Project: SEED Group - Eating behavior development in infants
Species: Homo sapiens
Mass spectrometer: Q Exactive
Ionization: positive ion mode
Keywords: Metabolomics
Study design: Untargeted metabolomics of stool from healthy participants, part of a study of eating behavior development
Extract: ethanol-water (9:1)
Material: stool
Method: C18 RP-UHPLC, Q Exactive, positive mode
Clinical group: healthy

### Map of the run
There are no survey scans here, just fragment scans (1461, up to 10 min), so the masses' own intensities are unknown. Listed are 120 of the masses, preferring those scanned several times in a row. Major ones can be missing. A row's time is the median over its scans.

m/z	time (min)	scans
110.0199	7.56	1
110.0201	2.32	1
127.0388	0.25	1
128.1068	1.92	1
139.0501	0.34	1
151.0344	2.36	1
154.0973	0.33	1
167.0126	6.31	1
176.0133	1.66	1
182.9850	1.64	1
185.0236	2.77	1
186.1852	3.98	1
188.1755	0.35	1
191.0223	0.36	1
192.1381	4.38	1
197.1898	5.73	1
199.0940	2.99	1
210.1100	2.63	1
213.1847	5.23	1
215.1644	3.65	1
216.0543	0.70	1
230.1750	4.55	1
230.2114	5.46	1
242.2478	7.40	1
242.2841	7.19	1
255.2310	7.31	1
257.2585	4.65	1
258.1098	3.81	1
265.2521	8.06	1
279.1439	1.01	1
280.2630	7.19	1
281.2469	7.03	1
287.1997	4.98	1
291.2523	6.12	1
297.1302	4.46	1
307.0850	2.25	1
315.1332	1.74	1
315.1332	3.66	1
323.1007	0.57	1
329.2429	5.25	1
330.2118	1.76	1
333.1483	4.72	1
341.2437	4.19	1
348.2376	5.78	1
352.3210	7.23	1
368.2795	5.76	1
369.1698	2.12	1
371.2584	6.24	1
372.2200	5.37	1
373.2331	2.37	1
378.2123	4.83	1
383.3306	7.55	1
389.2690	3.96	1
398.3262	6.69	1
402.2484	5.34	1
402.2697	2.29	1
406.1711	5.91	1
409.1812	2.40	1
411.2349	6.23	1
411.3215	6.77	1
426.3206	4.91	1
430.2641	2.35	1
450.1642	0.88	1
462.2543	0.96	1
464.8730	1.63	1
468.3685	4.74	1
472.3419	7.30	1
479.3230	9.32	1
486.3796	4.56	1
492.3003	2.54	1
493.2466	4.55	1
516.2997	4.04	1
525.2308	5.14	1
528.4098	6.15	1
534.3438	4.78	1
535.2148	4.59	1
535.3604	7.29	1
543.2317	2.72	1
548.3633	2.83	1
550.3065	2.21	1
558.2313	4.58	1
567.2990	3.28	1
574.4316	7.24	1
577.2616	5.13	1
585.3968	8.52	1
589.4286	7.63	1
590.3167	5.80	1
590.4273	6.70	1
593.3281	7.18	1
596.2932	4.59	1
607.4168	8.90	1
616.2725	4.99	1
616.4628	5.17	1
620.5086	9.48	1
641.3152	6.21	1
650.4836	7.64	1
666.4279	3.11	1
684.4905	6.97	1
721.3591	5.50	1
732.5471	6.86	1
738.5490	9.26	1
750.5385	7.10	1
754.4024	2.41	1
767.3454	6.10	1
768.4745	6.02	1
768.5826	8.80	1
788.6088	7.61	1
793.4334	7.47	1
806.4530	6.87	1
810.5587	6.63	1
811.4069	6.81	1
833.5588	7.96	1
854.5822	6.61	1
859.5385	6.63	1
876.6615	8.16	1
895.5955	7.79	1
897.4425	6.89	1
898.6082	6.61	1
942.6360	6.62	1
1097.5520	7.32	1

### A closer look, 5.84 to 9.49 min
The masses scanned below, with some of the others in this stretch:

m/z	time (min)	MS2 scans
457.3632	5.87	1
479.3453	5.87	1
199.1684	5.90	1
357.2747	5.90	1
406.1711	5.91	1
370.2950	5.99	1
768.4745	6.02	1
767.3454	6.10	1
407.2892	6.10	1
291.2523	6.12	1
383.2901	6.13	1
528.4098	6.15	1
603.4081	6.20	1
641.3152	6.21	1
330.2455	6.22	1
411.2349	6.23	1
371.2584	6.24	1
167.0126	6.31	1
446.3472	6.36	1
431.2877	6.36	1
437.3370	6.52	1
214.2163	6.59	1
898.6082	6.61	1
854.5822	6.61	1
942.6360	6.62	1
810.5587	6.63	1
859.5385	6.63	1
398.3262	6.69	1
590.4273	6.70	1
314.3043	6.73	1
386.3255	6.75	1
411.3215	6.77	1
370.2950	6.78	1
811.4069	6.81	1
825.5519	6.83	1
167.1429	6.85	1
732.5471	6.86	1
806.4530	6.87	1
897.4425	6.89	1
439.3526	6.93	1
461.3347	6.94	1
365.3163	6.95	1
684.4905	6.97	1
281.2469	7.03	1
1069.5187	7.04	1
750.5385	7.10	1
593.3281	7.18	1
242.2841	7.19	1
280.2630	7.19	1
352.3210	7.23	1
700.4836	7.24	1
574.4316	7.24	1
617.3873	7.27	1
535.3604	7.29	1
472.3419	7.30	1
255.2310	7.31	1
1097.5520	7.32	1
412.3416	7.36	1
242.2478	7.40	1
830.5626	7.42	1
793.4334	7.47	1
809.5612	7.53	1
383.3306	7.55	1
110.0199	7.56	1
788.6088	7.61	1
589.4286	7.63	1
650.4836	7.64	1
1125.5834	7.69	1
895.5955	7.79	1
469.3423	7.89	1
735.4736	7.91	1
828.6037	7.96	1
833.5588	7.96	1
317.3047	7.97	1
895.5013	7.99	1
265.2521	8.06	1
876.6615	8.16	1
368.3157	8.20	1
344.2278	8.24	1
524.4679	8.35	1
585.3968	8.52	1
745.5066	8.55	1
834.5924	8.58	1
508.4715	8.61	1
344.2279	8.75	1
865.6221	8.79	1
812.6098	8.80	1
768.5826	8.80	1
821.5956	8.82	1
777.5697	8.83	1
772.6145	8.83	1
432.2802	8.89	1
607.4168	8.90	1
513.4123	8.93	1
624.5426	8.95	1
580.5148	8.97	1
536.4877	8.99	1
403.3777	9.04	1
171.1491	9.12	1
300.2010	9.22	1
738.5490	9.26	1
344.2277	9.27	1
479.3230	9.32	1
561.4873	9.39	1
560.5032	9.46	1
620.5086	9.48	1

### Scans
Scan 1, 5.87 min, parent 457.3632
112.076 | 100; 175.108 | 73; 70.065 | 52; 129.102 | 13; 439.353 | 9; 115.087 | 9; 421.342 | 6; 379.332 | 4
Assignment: Likely formula C25H48N2O5 ([M+H]+, ion C25H49N2O5+). Likely class: Carboxylic acids and derivatives. Another ion of the same compound would help confirm this.
Peak assignments: 70.065 C4H8N+ | 112.076 C6H10NO+ | 115.087 C5H11N2O+ | 129.102 C6H13N2O+ | 175.108 C7H15N2O3+ | 379.332 C23H43N2O2+ | 421.342 C25H45N2O3+ | 439.353 C25H47N2O4+

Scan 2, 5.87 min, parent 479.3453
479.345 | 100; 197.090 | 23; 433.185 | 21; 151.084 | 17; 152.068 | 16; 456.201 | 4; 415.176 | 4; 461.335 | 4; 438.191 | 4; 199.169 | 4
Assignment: Comes out with scan 1, and the two masses fit one molecule, C25H48N2O5, as [M+H]+ there and [M+Na]+ here. So this ion is probably C25H48N2NaO5+.
Peak assignments: 151.084 C6H12N2NaO+ | 152.068 C6H11NNaO2+ | 197.090 C7H14N2NaO3+ | 199.169 C12H23O2+ | 461.335 C25H46N2NaO4+ | 479.345 C25H48N2NaO5+ precursor

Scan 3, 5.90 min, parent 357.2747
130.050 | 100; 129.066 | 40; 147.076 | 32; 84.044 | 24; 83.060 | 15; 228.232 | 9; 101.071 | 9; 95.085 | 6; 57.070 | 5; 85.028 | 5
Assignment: Gln-C14:0, C19H36N2O4, [M+H]+, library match (level 2). SMILES CCCCCCCCCCCCCC(=O)NC(CCC(N)=O)C(=O)O The spectrum does not place double bonds or branches.
Peak assignments: 83.060 C4H7N2+ | 84.044 C4H6NO+ | 85.028 C4H5O2+ | 95.085 C7H11+ | 101.071 C4H9N2O+ | 129.066 C5H9N2O2+ | 130.050 C5H8NO3+ | 147.076 C5H11N2O3+ | 228.232 C14H30NO+

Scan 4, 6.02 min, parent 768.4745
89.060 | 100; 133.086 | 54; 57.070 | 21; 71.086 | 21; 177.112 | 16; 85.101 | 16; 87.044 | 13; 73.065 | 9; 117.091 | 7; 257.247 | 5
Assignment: Best ion formula, uncertain: C34H74NO15S+.
Chance of each structure for C34H70O15S [M+NH4]+: CCCCCCCCCCCCOCCOCCOCCOCCOCCOCCOCCOCCOCCOCCOCCOS(=O)(=O)O 49% | other 51%
Peak assignments: 57.070 C4H9+ | 71.086 C5H11+ | 73.065 C4H9O+ | 85.101 C6H13+ | 87.044 C4H7O2+ | 89.060 C4H9O2+ | 117.091 C6H13O2+ | 177.112 C8H17O4+ | 257.247 C16H33O2+

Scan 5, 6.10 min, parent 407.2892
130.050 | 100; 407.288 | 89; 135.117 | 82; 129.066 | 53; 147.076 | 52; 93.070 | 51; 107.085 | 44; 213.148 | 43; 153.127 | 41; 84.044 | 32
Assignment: Small ions: 153.127 C10H17O+, 147.076 C5H11N2O3+, 135.117 C10H15+, 130.050 C5H8NO3+, 129.066 C5H9N2O2+, 107.085 C8H11+, 93.070 C7H9+, 84.044 C4H6NO+. Often a marker: 84.044 (glutamate or glutamine fragment); isomers are possible. Tentative formulas, best first: C23H39N2O4+ 0.38. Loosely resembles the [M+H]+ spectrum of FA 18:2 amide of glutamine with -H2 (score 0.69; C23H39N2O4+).

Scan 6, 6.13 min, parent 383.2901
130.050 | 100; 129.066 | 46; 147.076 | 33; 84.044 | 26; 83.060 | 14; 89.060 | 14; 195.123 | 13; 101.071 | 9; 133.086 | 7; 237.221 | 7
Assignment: [M+H]+ of FA 16:1 amide of glutamine, C21H38N2O4; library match, given at the level the spectrum supports.
Peak assignments: 83.060 C4H7N2+ | 84.044 C4H6NO+ | 101.071 C4H9N2O+ | 129.066 C5H9N2O2+ | 130.050 C5H8NO3+ | 147.076 C5H11N2O3+ | 237.221 C16H29O+

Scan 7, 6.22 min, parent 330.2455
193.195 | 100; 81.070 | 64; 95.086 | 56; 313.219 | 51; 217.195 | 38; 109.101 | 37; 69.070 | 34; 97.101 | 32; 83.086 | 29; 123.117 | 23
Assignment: Precursor ion composition C18H36NO2S+; no structure assigned.
Peak assignments: 69.070 C5H9+ | 81.070 C6H9+ | 83.086 C6H11+ | 95.086 C7H11+ | 97.101 C7H13+ | 109.101 C8H13+ | 123.117 C9H15+ | 193.195 C14H25+ | 217.195 C16H25+ | 313.219 C18H33O2S+

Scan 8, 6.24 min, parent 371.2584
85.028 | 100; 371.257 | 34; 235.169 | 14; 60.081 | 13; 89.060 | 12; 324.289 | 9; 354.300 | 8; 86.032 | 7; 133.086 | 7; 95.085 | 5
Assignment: Ion formula C24H35O3+; adduct and structure open. Likely class: Steroids and steroid derivatives. May be an in-source fragment.
Peak assignments: 85.028 C4H5O2+ | 95.085 C7H11+ | 235.169 C15H23O2+ | 371.257 C24H35O3+ precursor

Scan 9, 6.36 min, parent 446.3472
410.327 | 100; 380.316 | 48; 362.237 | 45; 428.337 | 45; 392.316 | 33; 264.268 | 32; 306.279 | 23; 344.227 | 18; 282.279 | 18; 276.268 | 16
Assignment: Likely formula C24H47NO6 ([M+H]+, ion C24H48NO6+).
Peak assignments: 264.268 C18H34N+ | 282.279 C18H36NO+ | 380.316 C23H42NO3+ | 392.316 C24H42NO3+ | 410.327 C24H44NO4+ | 428.337 C24H46NO5+

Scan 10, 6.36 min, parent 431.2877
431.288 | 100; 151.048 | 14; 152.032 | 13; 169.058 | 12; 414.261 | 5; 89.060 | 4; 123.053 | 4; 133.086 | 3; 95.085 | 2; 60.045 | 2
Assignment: Likely the lipid FA 18:2 amide of glutamine (C23H40N2O4, [M+Na]+).
Peak assignments: 60.045 C2H6NO+ | 95.085 C7H11+ | 123.053 C4H8N2NaO+ | 151.048 C5H8N2NaO2+ | 152.032 C5H7NNaO3+ | 169.058 C5H10N2NaO3+ | 414.261 C23H37NNaO4+ | 431.288 C23H40N2NaO4+ precursor

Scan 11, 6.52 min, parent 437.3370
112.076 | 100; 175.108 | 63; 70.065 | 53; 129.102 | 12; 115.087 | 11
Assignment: Likely formula C25H44N2O4 ([M+H]+, ion C25H45N2O4+). Likely class: Carboxylic acids and derivatives.
Chance of each structure for C25H44N2O4 [M+H]+: CCCCCC=CCC=CCCCCCCCC(=O)NC(CCCNC(C)=O)C(=O)O (in silico) 10% | other 90%
Peak assignments: 70.065 C4H8N+ | 112.076 C6H10NO+ | 115.087 C5H11N2O+ | 129.102 C6H13N2O+ | 175.108 C7H15N2O3+

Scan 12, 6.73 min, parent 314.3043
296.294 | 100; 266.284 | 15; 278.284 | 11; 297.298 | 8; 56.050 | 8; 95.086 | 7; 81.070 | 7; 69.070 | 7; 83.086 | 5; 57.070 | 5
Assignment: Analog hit: SPB 17:1;O2 | [M+H]+ | delta +28.0313 | +C2H4. Ion C19H40NO2+, neutral C19H39NO2. Probably C2H4 more (chain two carbons longer, or two methyls); the site is not known. The scaffold is a hypothesis.
Peak assignments: 56.050 C3H6N+ | 57.070 C4H9+ | 69.070 C5H9+ | 81.070 C6H9+ | 83.086 C6H11+ | 95.086 C7H11+ | 266.284 C18H36N+ | 278.284 C19H36N+ | 296.294 C19H38NO+

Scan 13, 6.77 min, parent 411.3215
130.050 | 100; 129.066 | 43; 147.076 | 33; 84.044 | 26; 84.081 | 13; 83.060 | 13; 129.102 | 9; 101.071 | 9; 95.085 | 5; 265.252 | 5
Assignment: Likely formula C23H42N2O4 ([M+H]+, ion C23H43N2O4+).
Peak assignments: 83.060 C4H7N2+ | 84.044 C4H6NO+ | 84.081 C5H10N+ | 95.085 C7H11+ | 101.071 C4H9N2O+ | 129.066 C5H9N2O2+ | 129.102 C6H13N2O+ | 130.050 C5H8NO3+ | 147.076 C5H11N2O3+ | 265.252 C18H33O+

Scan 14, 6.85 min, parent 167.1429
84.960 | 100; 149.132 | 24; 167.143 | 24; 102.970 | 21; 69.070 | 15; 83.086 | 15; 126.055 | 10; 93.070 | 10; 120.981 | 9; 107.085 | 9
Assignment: Ion formula C11H19O+; adduct and structure open. Some main peaks are unassigned, so the spectrum may be mixed.

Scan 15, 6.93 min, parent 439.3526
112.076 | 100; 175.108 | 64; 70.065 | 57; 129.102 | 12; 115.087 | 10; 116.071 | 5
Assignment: Level 3: related to the [M+H]+ ion of a known compound, CCCCCCCCCCCCCCCC(=O)NCCCC(NC(C)=O)C(=O)O, with +C2H2 (+26.0157 Da). Formula C25H46N2O4, [M+H]+. Most simply C2H2 more (two carbons and a double bond), position undetermined. The formula is firmer than the structure.
Peak assignments: 70.065 C4H8N+ | 112.076 C6H10NO+ | 115.087 C5H11N2O+ | 116.071 C5H10NO2+ | 129.102 C6H13N2O+ | 175.108 C7H15N2O3+

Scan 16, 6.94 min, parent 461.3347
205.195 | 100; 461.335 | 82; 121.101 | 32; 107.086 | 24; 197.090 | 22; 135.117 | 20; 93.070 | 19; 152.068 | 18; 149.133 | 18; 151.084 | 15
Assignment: Appears at about the same time as scan 15, and together they fit one molecule, C25H46N2O4, as [M+H]+ there and [M+Na]+ here. The ion is then C25H46N2NaO4+.
Peak assignments: 93.070 C7H9+ | 107.086 C8H11+ | 121.101 C9H13+ | 135.117 C10H15+ | 149.133 C11H17+ | 151.084 C6H12N2NaO+ | 152.068 C6H11NNaO2+ | 197.090 C7H14N2NaO3+ | 205.195 C15H25+ | 461.335 C25H46N2NaO4+ precursor

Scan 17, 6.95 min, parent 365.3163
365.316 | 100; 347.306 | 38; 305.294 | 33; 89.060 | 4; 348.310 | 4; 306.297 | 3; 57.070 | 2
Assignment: Likely formula C22H40N2O2 ([M+H]+, ion C22H41N2O2+).
Peak assignments: 57.070 C4H9+ | 305.294 C20H37N2+ | 347.306 C22H39N2O+ | 365.316 C22H41N2O2+ precursor

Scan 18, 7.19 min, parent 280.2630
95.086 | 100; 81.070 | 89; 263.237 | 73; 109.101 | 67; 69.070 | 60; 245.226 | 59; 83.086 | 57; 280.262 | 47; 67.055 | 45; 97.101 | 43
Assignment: Ion formula C18H34NO+; adduct and structure open. Likely class: Fatty Acyls.
Peak assignments: 67.055 C5H7+ | 69.070 C5H9+ | 81.070 C6H9+ | 83.086 C6H11+ | 95.086 C7H11+ | 97.101 C7H13+ | 109.101 C8H13+ | 245.226 C18H29+ | 263.237 C18H31O+ | 280.262 C18H34NO+ precursor

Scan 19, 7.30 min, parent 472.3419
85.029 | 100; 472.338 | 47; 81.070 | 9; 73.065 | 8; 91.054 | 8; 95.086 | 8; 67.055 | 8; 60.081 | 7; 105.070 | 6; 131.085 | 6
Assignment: acylcarnitine; CAR 22:6; C29H45NO4; [M+H]+.
Peak assignments: 60.081 C3H10N+ | 67.055 C5H7+ | 73.065 C4H9O+ | 81.070 C6H9+ | 85.029 C4H5O2+ | 91.054 C7H7+ | 95.086 C7H11+ | 105.070 C8H9+ | 131.085 C10H11+ | 472.338 C29H46NO4+ precursor

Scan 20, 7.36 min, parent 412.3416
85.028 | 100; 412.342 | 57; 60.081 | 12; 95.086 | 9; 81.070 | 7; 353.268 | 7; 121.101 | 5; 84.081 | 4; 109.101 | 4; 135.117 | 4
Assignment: [M+H]+ of CAR 17:1, C24H45NO4 (rule-based lipid annotation).
Peak assignments: 60.081 C3H10N+ | 81.070 C6H9+ | 84.081 C5H10N+ | 85.028 C4H5O2+ | 95.086 C7H11+ | 109.101 C8H13+ | 121.101 C9H13+ | 135.117 C10H15+ | 353.268 C21H37O4+ | 412.342 C24H46NO4+ precursor

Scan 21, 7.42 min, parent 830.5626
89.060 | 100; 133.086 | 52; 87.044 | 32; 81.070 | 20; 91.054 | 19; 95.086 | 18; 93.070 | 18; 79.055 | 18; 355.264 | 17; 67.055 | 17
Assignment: Small ions: 95.086 C7H11+, 93.070 C7H9+, 91.054 C7H7+, 89.060 C4H9O2+, 87.044 C4H7O2+, 81.070 C6H9+, 79.055 C6H7+, 67.055 C5H7+. Often a marker: 91.054 (benzyl or tropylium), 89.060 (polyethylene glycol unit); isomers are possible.

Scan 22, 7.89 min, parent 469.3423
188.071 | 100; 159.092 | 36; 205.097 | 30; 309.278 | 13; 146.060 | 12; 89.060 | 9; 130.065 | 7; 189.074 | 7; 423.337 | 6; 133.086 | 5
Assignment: Likely formula C29H44N2O3 ([M+H]+, ion C29H45N2O3+). Likely class: Carboxylic acids and derivatives.
Peak assignments: 130.065 C9H8N+ | 146.060 C9H8NO+ | 159.092 C10H11N2+ | 188.071 C11H10NO2+ | 205.097 C11H13N2O2+ | 309.278 C20H37O2+ | 423.337 C28H43N2O+

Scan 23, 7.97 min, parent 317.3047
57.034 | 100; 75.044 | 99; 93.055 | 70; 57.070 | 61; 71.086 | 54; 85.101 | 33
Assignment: Level 3: C19H40O3 | [M+H]+ | MG O-16:0 or isomer.
Peak assignments: 57.034 C3H5O+ | 57.070 C4H9+ | 71.086 C5H11+ | 75.044 C3H7O2+ | 85.101 C6H13+ | 93.055 C3H9O3+

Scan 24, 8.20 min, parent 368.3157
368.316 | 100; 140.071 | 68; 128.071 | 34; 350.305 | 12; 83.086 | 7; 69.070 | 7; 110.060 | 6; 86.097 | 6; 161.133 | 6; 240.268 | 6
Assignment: Ion formula C22H42NO3+; adduct and structure open.
Peak assignments: 69.070 C5H9+ | 83.086 C6H11+ | 86.097 C5H12N+ | 110.060 C6H8NO+ | 128.071 C6H10NO2+ | 140.071 C7H10NO2+ | 161.133 C12H17+ | 240.268 C16H34N+ | 350.305 C22H40NO2+ | 368.316 C22H42NO3+ precursor

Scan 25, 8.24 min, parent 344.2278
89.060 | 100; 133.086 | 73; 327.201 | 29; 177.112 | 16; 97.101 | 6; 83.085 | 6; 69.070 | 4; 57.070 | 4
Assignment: C14H30O8, seen as [M+NH4]+; assigned to heptaethylene glycol, OCCOCCOCCOCCOCCOCCOCCO. Likely class: Organooxygen compounds.
Chance of each structure for C14H30O8 [M+NH4]+: heptaethylene glycol, OCCOCCOCCOCCOCCOCCOCCO 95% | other 5%
Peak assignments: 57.070 C4H9+ | 69.070 C5H9+ | 83.085 C6H11+ | 89.060 C4H9O2+ (*CCOCCO) | 97.101 C7H13+ | 177.112 C8H17O4+ (*CCOCCOCCOCCO) | 327.201 C14H31O8+

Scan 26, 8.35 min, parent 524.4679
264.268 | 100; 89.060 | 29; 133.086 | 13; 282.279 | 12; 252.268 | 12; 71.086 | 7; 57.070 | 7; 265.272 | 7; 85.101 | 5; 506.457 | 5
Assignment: Likely formula C32H61NO4 ([M+H]+, ion C32H62NO4+).
Peak assignments: 57.070 C4H9+ | 71.086 C5H11+ | 85.101 C6H13+ | 252.268 C17H34N+ | 264.268 C18H34N+ | 282.279 C18H36NO+ | 506.457 C32H60NO3+

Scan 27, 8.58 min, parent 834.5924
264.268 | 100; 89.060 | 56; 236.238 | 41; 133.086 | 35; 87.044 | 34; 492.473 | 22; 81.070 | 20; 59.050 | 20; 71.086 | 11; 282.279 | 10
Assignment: Likely formula C44H83NO13 ([M+H]+, ion C44H84NO13+).
Peak assignments: 59.050 C3H7O+ | 71.086 C5H11+ | 81.070 C6H9+ | 87.044 C4H7O2+ | 236.238 C16H30N+ | 264.268 C18H34N+ | 282.279 C18H36NO+

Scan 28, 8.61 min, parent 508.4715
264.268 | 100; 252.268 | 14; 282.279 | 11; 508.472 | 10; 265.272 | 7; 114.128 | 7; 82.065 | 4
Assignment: ceramide; Cer 18:1;O2/14:1; C32H61NO3; [M+H]+.
Peak assignments: 82.065 C5H8N+ | 114.128 C7H16N+ | 252.268 C17H34N+ | 264.268 C18H34N+ | 282.279 C18H36NO+ | 508.472 C32H62NO3+ precursor

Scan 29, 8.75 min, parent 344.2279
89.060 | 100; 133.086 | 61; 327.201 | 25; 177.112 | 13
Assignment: C14H30O8, seen as [M+NH4]+; assigned to heptaethylene glycol, OCCOCCOCCOCCOCCOCCOCCO. Likely class: Organooxygen compounds.
Chance of each structure for C14H30O8 [M+NH4]+: heptaethylene glycol, OCCOCCOCCOCCOCCOCCOCCO 96% | other 4%
Peak assignments: 89.060 C4H9O2+ (*CCOCCO) | 177.112 C8H17O4+ (*CCOCCOCCOCCO) | 327.201 C14H31O8+

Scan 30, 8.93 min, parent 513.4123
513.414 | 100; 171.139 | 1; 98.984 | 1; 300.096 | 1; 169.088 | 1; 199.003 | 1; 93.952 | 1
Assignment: Ion formula C28H58NaO6+; adduct and structure open. Another ion of the same compound would help confirm this.

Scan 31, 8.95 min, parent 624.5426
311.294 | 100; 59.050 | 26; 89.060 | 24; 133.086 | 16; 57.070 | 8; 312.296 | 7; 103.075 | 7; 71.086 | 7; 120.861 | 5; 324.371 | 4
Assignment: Small ions: 89.060 C4H9O2+, 71.086 C5H11+, 59.050 C3H7O+, 57.070 C4H9+. Often a marker: 89.060 (polyethylene glycol unit); isomers are possible.

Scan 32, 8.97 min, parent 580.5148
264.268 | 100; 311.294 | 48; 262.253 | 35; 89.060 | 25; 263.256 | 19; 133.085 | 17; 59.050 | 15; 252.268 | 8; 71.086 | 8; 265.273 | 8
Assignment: Small ions: 89.060 C4H9O2+, 71.086 C5H11+, 59.050 C3H7O+. Often a marker: 89.060 (polyethylene glycol unit); isomers are possible.

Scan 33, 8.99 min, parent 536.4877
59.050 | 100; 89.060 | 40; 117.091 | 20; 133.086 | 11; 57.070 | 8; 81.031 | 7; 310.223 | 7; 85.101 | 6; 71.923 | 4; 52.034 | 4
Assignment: Small ions: 117.091 C6H13O2+, 89.060 C4H9O2+, 85.101 C6H13+, 59.050 C3H7O+, 57.070 C4H9+. Often a marker: 89.060 (polyethylene glycol unit); isomers are possible.

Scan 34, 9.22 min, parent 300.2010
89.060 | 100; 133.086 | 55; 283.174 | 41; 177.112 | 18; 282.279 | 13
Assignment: C12H26O7, seen as [M+NH4]+; assigned to Hexaethylene glycol, OCCOCCOCCOCCOCCOCCO. Likely class: Organooxygen compounds.
Chance of each structure for C12H26O7 [M+NH4]+: Hexaethylene glycol, OCCOCCOCCOCCOCCOCCO 93% | other 7%
Peak assignments: 89.060 C4H9O2+ (*CCOCCO) | 283.174 C12H27O7+

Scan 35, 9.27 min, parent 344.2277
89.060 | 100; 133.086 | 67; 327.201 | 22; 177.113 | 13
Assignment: C14H30O8, seen as [M+NH4]+; assigned to heptaethylene glycol, OCCOCCOCCOCCOCCOCCOCCO. Likely class: Organooxygen compounds.
Chance of each structure for C14H30O8 [M+NH4]+: heptaethylene glycol, OCCOCCOCCOCCOCCOCCOCCO 96% | other 4%
Peak assignments: 89.060 C4H9O2+ (*CCOCCO) | 177.113 C8H17O4+ (*CCOCCOCCOCCO) | 327.201 C14H31O8+

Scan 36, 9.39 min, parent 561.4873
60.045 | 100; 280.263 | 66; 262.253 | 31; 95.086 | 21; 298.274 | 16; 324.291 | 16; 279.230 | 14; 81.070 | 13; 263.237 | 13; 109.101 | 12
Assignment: Ion formula C36H65O4+; adduct and structure open. This scan alone may not settle the call. Some main peaks are unassigned, so the spectrum may be mixed.

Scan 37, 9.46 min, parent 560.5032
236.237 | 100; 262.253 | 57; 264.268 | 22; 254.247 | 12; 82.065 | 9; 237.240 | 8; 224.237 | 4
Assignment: Tentatively the lipid Cer 36:4;O2 (C36H65NO3, [M+H]+).
Peak assignments: 82.065 C5H8N+ | 224.237 C15H30N+ | 236.237 C16H30N+ | 254.247 C16H32NO+ | 262.253 C18H32N+ | 264.268 C18H34N+

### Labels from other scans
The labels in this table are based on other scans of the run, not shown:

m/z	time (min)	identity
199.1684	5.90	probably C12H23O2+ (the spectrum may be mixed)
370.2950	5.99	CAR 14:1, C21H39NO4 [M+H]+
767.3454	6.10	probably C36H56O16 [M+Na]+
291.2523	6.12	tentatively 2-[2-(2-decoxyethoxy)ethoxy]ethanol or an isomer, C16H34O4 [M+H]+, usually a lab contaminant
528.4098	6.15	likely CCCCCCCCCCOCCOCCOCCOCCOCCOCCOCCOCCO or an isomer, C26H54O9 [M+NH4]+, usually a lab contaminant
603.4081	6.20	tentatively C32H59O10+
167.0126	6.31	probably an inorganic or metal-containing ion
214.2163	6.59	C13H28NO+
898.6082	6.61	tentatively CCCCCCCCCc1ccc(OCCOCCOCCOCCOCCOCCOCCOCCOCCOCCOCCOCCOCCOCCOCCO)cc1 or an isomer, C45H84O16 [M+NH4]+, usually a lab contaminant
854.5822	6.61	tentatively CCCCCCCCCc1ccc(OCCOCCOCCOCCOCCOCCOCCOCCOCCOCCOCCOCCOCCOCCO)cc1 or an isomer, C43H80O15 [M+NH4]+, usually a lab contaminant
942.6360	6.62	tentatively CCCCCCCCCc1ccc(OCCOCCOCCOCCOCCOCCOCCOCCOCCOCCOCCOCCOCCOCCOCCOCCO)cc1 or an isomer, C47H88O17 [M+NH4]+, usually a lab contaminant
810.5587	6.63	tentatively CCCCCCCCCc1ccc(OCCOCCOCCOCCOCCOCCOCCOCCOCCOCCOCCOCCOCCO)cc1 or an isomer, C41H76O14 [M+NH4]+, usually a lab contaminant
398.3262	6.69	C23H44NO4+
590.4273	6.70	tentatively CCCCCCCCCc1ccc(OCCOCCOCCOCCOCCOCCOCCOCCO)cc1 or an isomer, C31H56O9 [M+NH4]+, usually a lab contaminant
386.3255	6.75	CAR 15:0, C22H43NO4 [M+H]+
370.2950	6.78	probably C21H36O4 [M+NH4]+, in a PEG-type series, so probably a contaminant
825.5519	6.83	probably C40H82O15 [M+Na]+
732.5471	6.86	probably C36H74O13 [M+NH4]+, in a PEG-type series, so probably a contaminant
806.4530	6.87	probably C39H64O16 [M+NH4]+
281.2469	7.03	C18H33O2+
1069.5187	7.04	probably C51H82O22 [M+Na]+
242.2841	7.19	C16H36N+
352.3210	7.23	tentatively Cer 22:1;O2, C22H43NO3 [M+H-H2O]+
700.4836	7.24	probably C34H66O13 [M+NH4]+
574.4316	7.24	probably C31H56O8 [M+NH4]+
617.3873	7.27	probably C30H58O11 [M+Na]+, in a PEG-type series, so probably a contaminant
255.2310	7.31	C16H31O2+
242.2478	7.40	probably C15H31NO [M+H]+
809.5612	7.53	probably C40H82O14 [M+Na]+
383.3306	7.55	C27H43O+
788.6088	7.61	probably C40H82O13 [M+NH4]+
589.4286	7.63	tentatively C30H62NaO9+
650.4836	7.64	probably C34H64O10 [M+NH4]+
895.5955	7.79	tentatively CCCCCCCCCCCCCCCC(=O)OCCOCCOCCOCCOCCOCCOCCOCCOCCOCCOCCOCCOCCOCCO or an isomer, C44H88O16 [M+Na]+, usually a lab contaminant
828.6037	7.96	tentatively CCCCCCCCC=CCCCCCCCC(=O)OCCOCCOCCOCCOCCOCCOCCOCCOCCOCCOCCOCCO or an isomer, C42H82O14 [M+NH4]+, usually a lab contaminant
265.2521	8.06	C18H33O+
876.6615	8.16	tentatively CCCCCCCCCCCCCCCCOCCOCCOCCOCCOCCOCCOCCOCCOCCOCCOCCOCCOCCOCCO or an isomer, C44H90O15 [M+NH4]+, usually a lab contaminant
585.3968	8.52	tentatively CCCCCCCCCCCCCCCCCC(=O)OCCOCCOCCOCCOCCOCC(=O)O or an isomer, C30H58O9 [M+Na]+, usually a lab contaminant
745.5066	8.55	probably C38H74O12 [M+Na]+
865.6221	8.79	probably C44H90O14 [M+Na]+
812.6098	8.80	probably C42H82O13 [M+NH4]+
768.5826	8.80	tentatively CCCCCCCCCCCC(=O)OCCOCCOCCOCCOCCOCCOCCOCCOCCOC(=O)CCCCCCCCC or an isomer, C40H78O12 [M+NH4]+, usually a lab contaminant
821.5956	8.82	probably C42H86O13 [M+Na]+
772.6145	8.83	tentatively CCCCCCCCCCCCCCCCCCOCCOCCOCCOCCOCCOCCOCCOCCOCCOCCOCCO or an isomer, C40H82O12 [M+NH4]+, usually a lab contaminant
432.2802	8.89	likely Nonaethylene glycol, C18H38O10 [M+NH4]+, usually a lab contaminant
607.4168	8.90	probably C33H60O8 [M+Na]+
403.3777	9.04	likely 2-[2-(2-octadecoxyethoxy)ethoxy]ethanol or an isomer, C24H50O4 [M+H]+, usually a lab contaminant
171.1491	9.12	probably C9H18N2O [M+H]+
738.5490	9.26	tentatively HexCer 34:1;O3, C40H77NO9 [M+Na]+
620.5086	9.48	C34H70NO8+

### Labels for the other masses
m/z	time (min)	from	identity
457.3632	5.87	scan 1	probably C25H48N2O5 [M+H]+
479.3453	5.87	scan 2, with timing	probably [M+Na]+ of the molecule that gives 457.3632 (C25H48N2O5)
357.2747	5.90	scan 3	putatively Gln-C14:0 or an isomer, C19H36N2O4 [M+H]+
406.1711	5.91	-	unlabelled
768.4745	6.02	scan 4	tentatively C34H74NO15S+
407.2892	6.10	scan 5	unlabelled
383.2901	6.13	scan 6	putatively FA 16:1 amide of glutamine, C21H38N2O4 [M+H]+
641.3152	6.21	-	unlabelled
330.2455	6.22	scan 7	C18H36NO2S+
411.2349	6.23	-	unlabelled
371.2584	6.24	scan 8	C24H35O3+
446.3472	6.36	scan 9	probably C24H47NO6 [M+H]+
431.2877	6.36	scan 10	likely FA 18:2 amide of glutamine, C23H40N2O4 [M+Na]+
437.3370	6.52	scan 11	probably C25H44N2O4 [M+H]+
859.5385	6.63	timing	probably [M+Na]+ of the molecule that gives 854.5822 (C43H80O15), usually a lab contaminant
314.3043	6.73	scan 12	probably C19H39NO2 [M+H]+
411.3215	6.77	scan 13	probably C23H42N2O4 [M+H]+
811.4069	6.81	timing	probably [M+Na]+ of the molecule that gives 806.4530 (C39H64O16)
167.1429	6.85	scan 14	probably C11H19O+ (the spectrum may be mixed)
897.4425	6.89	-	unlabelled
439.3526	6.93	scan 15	probably C25H46N2O4 [M+H]+
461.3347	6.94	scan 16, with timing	probably [M+Na]+ of the molecule that gives 439.3526 (C25H46N2O4)
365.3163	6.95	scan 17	probably C22H40N2O2 [M+H]+
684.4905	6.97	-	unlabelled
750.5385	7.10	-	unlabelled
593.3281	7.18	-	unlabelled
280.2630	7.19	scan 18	C18H34NO+
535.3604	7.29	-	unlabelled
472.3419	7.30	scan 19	CAR 22:6, C29H45NO4 [M+H]+
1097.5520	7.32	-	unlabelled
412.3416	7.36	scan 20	CAR 17:1, C24H45NO4 [M+H]+
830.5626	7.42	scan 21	unlabelled
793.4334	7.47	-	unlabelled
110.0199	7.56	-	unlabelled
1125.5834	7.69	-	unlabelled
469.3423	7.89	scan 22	probably C29H44N2O3 [M+H]+
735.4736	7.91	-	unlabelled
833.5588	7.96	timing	probably [M+Na]+ of the molecule that gives 828.6037 (C42H82O14), usually a lab contaminant
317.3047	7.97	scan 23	tentatively MG O-16:0 or an isomer, C19H40O3 [M+H]+
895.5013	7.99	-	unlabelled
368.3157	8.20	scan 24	C22H42NO3+
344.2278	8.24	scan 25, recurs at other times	heptaethylene glycol, C14H30O8 [M+NH4]+, usually a lab contaminant (perhaps background, or a peak's tail)
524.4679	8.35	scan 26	probably C32H61NO4 [M+H]+
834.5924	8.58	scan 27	probably C44H83NO13 [M+H]+
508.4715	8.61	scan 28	Cer 18:1;O2/14:1, C32H61NO3 [M+H]+
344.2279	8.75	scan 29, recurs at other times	heptaethylene glycol, C14H30O8 [M+NH4]+, usually a lab contaminant (perhaps background, or a peak's tail)
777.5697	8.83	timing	probably [M+Na]+ of the molecule that gives 772.6145 (C40H82O12), usually a lab contaminant
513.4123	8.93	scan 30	probably C28H58NaO6+
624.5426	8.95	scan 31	unlabelled
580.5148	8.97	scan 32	unlabelled
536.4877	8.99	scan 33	unlabelled
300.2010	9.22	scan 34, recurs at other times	Hexaethylene glycol, C12H26O7 [M+NH4]+, usually a lab contaminant (perhaps background, or a peak's tail)
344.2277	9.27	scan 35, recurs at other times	heptaethylene glycol, C14H30O8 [M+NH4]+, usually a lab contaminant (perhaps background, or a peak's tail)
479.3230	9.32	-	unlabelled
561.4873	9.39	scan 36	probably C36H65O4+ (the spectrum may be mixed)
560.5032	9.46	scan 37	tentatively Cer 36:4;O2, C36H65NO3 [M+H]+

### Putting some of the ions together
- At 5.87 min, 2 masses probably come from one molecule, C25H48N2O5: 457.3632 [M+H]+ and 479.3453 [M+Na]+.
- At 6.61 min, 2 masses probably come from one molecule, tentatively CCCCCCCCCc1ccc(OCCOCCOCCOCCOCCOCCOCCOCCOCCOCCOCCOCCOCCOCCO)cc1 or an isomer (C43H80O15), usually a lab contaminant: 854.5822 [M+NH4]+ and 859.5385 [M+Na]+.
- At 6.87 min, 2 masses probably come from one molecule, C39H64O16: 806.4530 [M+NH4]+ and 811.4069 [M+Na]+.
- At 6.93 min, 2 masses probably come from one molecule, C25H46N2O4: 439.3526 [M+H]+ and 461.3347 [M+Na]+.
- At 7.96 min, 2 masses probably come from one molecule, tentatively CCCCCCCCC=CCCCCCCCC(=O)OCCOCCOCCOCCOCCOCCOCCOCCOCCOCCOCCOCCO or an isomer (C42H82O14), usually a lab contaminant: 828.6037 [M+NH4]+ and 833.5588 [M+Na]+.
- At 8.83 min, 2 masses probably come from one molecule, tentatively CCCCCCCCCCCCCCCCCCOCCOCCOCCOCCOCCOCCOCCOCCOCCOCCOCCO or an isomer (C40H82O12), usually a lab contaminant: 772.6145 [M+NH4]+ and 777.5697 [M+Na]+.